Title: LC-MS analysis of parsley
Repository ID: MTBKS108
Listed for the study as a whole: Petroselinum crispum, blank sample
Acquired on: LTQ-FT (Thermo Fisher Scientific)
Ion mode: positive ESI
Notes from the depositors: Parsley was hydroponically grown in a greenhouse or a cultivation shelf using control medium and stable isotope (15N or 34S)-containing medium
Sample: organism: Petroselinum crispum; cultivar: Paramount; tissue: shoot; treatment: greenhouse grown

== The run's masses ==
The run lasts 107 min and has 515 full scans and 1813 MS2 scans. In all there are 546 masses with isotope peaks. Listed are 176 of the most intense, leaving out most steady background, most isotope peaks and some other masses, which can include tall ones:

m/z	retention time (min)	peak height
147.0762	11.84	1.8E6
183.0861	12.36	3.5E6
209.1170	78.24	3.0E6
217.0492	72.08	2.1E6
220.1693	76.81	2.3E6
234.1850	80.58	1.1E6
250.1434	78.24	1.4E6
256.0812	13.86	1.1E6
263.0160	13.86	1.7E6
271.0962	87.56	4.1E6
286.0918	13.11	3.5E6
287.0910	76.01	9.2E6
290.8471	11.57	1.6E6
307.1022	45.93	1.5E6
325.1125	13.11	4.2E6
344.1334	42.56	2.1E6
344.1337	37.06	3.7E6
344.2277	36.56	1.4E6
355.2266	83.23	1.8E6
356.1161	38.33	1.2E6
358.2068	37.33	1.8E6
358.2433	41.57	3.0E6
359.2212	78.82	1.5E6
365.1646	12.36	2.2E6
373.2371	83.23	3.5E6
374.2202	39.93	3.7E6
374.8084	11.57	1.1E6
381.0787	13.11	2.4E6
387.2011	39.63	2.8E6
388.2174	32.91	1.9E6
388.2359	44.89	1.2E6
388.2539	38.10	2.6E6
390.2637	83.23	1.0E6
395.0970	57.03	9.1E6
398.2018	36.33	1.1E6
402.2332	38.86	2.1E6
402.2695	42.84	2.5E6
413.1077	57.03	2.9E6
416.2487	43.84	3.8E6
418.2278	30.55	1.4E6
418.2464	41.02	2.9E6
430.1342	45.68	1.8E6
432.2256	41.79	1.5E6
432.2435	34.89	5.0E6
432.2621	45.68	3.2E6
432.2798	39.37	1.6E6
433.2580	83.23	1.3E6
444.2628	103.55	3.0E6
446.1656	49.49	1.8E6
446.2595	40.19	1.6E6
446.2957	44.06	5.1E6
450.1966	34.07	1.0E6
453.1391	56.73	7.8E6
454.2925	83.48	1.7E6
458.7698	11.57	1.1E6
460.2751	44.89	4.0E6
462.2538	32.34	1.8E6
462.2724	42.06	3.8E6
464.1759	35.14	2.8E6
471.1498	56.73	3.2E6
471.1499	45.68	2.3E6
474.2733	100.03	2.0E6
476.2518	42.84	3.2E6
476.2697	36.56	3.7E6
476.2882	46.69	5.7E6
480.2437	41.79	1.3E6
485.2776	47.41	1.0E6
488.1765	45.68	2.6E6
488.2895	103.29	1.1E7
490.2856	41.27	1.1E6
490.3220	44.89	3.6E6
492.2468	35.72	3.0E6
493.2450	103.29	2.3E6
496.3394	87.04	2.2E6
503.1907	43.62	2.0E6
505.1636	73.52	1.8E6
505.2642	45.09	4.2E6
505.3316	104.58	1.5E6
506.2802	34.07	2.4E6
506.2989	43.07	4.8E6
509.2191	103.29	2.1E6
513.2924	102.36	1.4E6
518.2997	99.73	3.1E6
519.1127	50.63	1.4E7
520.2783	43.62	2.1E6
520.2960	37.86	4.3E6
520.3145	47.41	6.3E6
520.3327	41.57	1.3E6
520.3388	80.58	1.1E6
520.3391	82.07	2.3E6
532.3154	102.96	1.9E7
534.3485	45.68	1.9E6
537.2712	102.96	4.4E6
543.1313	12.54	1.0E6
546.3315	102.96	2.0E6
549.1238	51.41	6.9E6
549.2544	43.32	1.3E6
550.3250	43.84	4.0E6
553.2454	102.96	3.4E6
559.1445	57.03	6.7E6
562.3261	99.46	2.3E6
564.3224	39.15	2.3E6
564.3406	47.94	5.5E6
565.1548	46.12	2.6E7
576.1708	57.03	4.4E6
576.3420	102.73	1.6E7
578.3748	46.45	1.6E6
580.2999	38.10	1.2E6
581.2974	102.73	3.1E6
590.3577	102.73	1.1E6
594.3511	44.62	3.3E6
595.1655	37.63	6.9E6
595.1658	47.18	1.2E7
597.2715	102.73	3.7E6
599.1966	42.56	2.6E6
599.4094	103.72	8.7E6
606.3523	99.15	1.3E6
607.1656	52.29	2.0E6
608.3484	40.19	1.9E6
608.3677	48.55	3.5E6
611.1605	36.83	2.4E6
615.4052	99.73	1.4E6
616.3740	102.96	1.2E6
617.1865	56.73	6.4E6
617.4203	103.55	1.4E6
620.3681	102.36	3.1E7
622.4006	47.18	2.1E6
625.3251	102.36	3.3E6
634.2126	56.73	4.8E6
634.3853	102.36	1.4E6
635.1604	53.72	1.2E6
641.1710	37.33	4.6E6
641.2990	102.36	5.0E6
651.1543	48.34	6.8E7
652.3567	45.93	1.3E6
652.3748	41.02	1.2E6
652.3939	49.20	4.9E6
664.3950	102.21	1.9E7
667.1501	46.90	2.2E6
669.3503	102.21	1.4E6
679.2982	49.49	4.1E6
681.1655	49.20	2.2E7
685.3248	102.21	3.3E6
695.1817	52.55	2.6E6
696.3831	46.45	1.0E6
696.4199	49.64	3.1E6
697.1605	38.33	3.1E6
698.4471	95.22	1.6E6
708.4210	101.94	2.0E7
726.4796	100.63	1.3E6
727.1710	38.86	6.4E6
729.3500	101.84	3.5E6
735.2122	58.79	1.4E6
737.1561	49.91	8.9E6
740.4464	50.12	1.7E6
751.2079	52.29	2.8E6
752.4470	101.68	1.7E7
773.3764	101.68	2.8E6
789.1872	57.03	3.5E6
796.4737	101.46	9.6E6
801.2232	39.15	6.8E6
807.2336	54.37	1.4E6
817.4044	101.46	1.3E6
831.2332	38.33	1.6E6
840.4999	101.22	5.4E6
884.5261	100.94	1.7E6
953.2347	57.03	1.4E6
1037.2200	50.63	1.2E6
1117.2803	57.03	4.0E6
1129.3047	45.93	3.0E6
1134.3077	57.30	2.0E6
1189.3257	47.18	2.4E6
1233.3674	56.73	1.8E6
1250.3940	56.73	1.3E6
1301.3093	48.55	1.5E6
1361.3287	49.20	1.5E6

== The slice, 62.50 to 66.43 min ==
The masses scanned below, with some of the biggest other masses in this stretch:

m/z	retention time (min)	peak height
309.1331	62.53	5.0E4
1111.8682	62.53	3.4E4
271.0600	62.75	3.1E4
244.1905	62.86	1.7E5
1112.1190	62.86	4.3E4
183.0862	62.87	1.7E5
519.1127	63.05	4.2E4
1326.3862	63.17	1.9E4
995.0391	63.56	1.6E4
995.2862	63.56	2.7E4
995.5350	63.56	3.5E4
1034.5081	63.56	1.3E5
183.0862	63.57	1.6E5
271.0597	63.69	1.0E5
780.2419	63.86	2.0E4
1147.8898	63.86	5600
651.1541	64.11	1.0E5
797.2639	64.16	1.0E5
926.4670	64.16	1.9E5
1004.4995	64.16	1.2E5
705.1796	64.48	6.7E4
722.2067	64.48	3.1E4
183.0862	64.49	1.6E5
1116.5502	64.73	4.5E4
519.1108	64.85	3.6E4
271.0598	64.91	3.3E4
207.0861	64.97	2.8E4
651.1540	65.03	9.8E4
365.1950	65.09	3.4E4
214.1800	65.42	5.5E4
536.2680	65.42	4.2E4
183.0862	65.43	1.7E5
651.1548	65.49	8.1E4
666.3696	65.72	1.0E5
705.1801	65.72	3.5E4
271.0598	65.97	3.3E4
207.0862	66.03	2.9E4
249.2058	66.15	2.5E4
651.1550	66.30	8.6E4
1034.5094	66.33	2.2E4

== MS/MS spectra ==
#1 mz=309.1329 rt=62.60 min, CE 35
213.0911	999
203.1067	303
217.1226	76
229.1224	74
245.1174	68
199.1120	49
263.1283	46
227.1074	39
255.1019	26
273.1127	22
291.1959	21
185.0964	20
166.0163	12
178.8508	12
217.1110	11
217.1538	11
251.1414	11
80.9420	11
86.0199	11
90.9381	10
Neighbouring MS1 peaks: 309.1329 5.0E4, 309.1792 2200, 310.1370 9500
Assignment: Likely formula C16H20O6 ([M+H]+, ion C16H21O6+). Estimated probability 0.88.
Peak assignments: m/z 199.1120 C14H15O+ (C2H6O5 lost) | m/z 203.1067 C13H15O2+ (C3H6O4 lost) | m/z 213.0911 C14H13O2+ | m/z 217.1226 C14H17O2+ (C2H4O4 lost) | m/z 229.1224 C15H17O2+ (CH4O4 lost) | m/z 245.1174 C15H17O3+ (CH2O2 + H2O lost) | m/z 263.1283 C15H19O4+ (CH2O2 lost)

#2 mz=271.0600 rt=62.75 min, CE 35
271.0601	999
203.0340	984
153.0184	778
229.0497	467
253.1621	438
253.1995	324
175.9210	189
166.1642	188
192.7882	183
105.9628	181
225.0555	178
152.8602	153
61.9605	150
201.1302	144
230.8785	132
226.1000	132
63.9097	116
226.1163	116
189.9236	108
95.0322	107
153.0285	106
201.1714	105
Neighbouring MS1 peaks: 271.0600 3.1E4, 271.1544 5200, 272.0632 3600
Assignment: Ion formula probably C15H11O5+.

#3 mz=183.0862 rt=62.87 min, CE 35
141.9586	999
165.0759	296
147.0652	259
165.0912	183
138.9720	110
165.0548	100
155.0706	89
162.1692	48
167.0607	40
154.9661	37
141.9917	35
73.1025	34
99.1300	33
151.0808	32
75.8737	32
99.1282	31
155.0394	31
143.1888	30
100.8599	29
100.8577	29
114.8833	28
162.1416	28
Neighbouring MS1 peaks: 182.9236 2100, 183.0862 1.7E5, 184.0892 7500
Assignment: Composition C6H15O6+; not identified further. Much of the strong signal is not assigned to this ion.

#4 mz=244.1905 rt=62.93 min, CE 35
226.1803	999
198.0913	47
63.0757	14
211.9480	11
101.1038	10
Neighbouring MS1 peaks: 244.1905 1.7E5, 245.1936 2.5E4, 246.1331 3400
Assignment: Composition C13H26NO3+; not identified further. Estimated probability 0.98.
Peak assignments: m/z 226.1803 C13H24NO2+ (H2O lost)

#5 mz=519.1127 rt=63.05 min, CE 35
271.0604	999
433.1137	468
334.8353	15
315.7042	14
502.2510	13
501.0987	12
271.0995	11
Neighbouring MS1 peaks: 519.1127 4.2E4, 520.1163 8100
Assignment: Formula candidates: C24H23O13+, score 0.90; C22H24NaO13+, score 0.08. If right, neutral C24H22O13, [M+H]+. Assuming C24H23O13+: fragments: 433.1137 C21H21O10+, 271.0604 C15H11O5+. Neutral losses: C3H2O3 to 433.1137.

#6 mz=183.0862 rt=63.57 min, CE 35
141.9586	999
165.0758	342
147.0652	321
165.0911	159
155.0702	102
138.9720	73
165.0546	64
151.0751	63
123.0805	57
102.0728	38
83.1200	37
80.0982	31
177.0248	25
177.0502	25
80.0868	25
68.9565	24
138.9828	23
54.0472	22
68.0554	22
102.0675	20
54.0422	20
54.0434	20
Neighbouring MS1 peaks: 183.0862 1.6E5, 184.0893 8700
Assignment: Composition C6H15O6+; not identified further. Much of the strong signal is not assigned to this ion.

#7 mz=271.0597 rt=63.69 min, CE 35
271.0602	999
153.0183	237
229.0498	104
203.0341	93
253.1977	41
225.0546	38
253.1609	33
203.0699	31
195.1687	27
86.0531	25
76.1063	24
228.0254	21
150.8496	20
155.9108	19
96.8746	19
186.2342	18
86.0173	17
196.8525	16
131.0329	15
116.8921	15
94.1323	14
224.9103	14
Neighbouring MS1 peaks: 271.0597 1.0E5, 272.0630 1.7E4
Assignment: Composition C15H11O5+; not identified further. Possibly formed in the source. Estimated probability 0.97.
Peak assignments: m/z 153.0183 C7H5O4+ (C8H6O lost) | m/z 203.0341 C11H7O4+ (C4H4O lost) | m/z 225.0546 C14H9O3+ (CH2O2 lost) | m/z 229.0498 C13H9O4+ (C2H2O lost) | m/z 271.0602 C15H11O5+ (precursor)

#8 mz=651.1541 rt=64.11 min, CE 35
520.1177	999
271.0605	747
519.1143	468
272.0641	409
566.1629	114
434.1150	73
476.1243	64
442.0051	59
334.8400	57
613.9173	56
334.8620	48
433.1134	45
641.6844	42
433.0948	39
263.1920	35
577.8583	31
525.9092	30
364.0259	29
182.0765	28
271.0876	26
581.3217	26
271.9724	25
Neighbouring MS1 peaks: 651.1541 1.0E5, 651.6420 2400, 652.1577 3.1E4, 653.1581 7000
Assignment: Ion formula probably C29H31O17+. This spectrum alone may not be enough to confirm it.

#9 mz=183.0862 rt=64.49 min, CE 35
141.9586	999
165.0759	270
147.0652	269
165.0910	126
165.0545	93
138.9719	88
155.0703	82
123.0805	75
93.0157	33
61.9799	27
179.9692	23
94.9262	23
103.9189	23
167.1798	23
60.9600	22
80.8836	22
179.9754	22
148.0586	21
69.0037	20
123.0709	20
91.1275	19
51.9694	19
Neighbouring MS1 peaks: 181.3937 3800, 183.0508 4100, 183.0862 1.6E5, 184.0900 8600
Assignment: Composition C6H15O6+; not identified further. Much of the strong signal is not assigned to this ion.

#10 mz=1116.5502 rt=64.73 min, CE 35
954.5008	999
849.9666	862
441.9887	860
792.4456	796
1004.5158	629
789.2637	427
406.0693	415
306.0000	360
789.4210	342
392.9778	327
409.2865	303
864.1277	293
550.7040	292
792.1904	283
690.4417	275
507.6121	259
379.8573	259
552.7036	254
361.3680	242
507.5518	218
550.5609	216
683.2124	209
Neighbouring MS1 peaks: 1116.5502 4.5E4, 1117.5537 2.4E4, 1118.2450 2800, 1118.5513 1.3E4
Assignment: Neutral losses: C6H10O5 to 954.5008, C12H20O10 to 792.4456.

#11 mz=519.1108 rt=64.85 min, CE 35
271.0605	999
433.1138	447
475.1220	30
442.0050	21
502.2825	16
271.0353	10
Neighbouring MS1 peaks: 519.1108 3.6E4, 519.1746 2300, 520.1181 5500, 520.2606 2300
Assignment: Tentatively O=C(O)CC(=O)OCC1OC(Oc2cc(O)c3c(=O)cc(-c4ccc(O)cc4)oc3c2)C(O)C(O)C1O or a related isomer (C24H22O13, [M+H]+). Estimated probability 0.57.
Peak assignments: m/z 271.0605 C15H11O5+ | m/z 433.1138 C21H21O10+ (C3H2O3 lost)

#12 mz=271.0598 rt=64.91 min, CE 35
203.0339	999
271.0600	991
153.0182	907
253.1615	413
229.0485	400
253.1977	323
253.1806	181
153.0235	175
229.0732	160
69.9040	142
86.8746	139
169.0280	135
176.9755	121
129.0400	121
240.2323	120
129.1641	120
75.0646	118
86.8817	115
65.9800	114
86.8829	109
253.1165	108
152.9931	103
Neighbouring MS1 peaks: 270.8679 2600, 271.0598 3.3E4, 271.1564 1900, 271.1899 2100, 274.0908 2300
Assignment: Ion formula probably C15H11O5+. Possibly formed in the source.

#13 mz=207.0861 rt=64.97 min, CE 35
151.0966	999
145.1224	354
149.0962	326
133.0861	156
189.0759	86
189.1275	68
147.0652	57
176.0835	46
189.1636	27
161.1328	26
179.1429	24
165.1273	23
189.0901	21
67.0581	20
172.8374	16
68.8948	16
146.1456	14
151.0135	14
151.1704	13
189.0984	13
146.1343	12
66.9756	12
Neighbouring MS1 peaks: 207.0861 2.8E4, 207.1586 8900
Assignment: Ion formula probably C8H15O6+. This spectrum alone may not be enough to confirm it. Estimated probability 0.81.
Peak assignments: m/z 133.0861 C6H13O3+ (C2H2O3 lost) | m/z 147.0652 C6H11O4+ (C2H4O2 lost) | m/z 151.0966 C6H15O4+ (C2O2 lost) | m/z 189.0759 C8H13O5+ (H2O lost)

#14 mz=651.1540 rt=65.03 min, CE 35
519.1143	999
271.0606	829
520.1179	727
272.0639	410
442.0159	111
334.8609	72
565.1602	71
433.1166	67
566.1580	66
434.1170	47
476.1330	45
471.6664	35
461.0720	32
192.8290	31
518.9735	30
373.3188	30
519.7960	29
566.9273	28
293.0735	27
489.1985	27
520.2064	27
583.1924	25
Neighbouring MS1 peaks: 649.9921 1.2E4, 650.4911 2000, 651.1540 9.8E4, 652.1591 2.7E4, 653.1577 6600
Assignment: Ion formula probably C29H31O17+. This spectrum alone may not be enough to confirm it. Estimated probability 0.57.
Peak assignments: m/z 271.0606 C15H11O5+ | m/z 519.1143 C24H23O13+ (C5H8O4 lost)

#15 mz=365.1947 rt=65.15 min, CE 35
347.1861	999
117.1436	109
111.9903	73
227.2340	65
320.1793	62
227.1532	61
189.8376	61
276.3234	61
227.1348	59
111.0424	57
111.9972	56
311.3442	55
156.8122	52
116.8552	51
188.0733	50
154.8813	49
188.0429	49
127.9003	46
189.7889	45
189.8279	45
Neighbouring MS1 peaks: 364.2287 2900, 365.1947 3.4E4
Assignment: Formula candidates: C20H29O6+, score 0.37.

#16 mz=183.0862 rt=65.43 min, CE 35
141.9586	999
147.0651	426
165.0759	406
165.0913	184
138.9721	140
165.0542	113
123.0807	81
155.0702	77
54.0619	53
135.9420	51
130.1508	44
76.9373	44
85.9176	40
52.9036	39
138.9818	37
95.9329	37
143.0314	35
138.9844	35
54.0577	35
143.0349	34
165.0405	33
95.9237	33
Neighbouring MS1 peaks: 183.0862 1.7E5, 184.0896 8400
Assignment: Composition C6H15O6+; not identified further. Much of the strong signal is not assigned to this ion.

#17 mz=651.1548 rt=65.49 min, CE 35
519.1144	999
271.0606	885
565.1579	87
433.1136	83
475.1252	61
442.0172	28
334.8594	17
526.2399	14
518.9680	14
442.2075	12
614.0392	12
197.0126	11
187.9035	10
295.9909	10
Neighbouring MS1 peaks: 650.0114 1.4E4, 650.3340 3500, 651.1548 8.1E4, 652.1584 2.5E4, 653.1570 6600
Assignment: Likely formula C29H30O17 ([M+H]+, ion C29H31O17+). Estimated probability 0.74.
Peak assignments: m/z 271.0606 C15H11O5+ | m/z 433.1136 C21H21O10+ | m/z 475.1252 C23H23O11+ (C6H8O6 lost) | m/z 519.1144 C24H23O13+ (C5H8O4 lost) | m/z 565.1579 C26H29O14+ (C3H2O3 lost)

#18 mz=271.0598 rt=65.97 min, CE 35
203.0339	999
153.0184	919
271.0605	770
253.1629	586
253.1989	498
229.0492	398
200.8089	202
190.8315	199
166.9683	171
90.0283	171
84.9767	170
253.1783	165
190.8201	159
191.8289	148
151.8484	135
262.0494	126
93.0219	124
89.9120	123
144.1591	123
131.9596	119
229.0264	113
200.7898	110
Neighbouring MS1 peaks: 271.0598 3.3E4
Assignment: Ion formula probably C15H11O5+. Much of the strong signal is not assigned to this ion.

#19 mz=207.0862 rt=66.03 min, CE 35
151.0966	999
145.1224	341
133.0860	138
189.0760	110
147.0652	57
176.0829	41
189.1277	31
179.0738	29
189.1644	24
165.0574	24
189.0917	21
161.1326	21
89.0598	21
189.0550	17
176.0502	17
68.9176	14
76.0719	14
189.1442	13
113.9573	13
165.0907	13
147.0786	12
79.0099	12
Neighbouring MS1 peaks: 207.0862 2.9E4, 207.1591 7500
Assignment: Likely formula C8H14O6 ([M+H]+, ion C8H15O6+). Estimated probability 0.86.
Peak assignments: m/z 133.0860 C6H13O3+ (C2H2O3 lost) | m/z 147.0652 C6H11O4+ (C2H4O2 lost) | m/z 151.0966 C6H15O4+ (C2O2 lost) | m/z 189.0760 C8H13O5+ (H2O lost)

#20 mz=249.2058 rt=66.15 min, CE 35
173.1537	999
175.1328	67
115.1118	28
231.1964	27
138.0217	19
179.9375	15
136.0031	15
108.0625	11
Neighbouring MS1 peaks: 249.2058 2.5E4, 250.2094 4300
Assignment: Likely formula C13H28O4 ([M+H]+, ion C13H29O4+). Estimated probability 0.97. Class: Organooxygen compounds.
Peak assignments: m/z 173.1537 C10H21O2+ (C3H8O2 lost) | m/z 175.1328 C9H19O3+ (C4H10O lost)

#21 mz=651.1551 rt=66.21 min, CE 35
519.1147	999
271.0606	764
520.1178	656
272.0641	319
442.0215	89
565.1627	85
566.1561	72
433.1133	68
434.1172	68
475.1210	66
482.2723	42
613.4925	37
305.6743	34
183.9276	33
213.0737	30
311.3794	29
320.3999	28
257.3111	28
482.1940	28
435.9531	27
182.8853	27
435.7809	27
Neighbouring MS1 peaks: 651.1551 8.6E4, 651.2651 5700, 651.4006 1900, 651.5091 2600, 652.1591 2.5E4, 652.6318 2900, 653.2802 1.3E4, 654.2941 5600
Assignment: Composition C29H31O17+; not identified further. This scan alone may not settle the call. Estimated probability 0.98.
Peak assignments: m/z 271.0606 C15H11O5+ | m/z 433.1133 C21H21O10+ | m/z 519.1147 C24H23O13+ (C5H8O4 lost)

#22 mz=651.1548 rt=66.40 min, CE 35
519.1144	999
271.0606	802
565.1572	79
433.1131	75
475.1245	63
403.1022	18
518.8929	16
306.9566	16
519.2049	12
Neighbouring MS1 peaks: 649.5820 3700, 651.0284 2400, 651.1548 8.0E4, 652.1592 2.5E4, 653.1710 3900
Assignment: Likely formula C29H30O17 ([M+H]+, ion C29H31O17+). Estimated probability 0.74.
Peak assignments: m/z 271.0606 C15H11O5+ | m/z 433.1131 C21H21O10+ | m/z 475.1245 C23H23O11+ (C6H8O6 lost) | m/z 519.1144 C24H23O13+ (C5H8O4 lost) | m/z 565.1572 C26H29O14+ (C3H2O3 lost)

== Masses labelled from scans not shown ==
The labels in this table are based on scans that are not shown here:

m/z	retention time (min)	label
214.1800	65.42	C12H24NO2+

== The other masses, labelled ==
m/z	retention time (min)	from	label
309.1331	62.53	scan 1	probably C16H20O6 [M+H]+
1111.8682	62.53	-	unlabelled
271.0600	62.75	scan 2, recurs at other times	tentatively C15H11O5+ (perhaps background, or a peak's tail)
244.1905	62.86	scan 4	C13H26NO3+
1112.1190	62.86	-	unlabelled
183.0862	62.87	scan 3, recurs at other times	probably C6H15O6+ (the spectrum may be mixed) (perhaps background, or a peak's tail)
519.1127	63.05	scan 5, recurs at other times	unlabelled (perhaps background, or a peak's tail)
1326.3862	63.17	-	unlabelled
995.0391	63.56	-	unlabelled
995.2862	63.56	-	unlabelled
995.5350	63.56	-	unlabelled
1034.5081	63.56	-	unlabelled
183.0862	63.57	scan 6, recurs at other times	probably C6H15O6+ (the spectrum may be mixed) (perhaps background, or a peak's tail)
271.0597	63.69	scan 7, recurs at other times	C15H11O5+ (perhaps background, or a peak's tail)
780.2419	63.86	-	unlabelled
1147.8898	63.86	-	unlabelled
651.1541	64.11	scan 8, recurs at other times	tentatively C29H31O17+ (perhaps background, or a peak's tail)
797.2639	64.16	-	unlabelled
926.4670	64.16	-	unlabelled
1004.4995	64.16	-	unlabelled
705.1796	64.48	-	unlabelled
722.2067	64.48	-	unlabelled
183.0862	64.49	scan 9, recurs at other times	probably C6H15O6+ (the spectrum may be mixed) (perhaps background, or a peak's tail)
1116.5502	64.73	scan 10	unlabelled
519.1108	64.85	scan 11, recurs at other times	tentatively O=C(O)CC(=O)OCC1OC(Oc2cc(O)c3c(=O)cc(-c4ccc(O)cc4)oc3c2)C(O)C(O)C1O or an isomer, C24H22O13 [M+H]+ (perhaps background, or a peak's tail)
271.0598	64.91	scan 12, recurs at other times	tentatively C15H11O5+ (perhaps background, or a peak's tail)
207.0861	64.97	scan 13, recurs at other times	tentatively C8H15O6+ (perhaps background, or a peak's tail)
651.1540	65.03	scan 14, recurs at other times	tentatively C29H31O17+ (perhaps background, or a peak's tail)
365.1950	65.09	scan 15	unlabelled
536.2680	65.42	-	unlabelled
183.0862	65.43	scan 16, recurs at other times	probably C6H15O6+ (the spectrum may be mixed) (perhaps background, or a peak's tail)
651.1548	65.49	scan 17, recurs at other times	probably C29H30O17 [M+H]+ (perhaps background, or a peak's tail)
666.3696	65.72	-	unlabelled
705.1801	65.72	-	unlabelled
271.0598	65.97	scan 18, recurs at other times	tentatively C15H11O5+ (the spectrum may be mixed) (perhaps background, or a peak's tail)
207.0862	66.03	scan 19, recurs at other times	probably C8H14O6 [M+H]+ (perhaps background, or a peak's tail)
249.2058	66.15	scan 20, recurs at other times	probably C13H28O4 [M+H]+ (perhaps background, or a peak's tail)
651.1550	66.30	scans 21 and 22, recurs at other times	probably C29H30O17 [M+H]+ (perhaps background, or a peak's tail)
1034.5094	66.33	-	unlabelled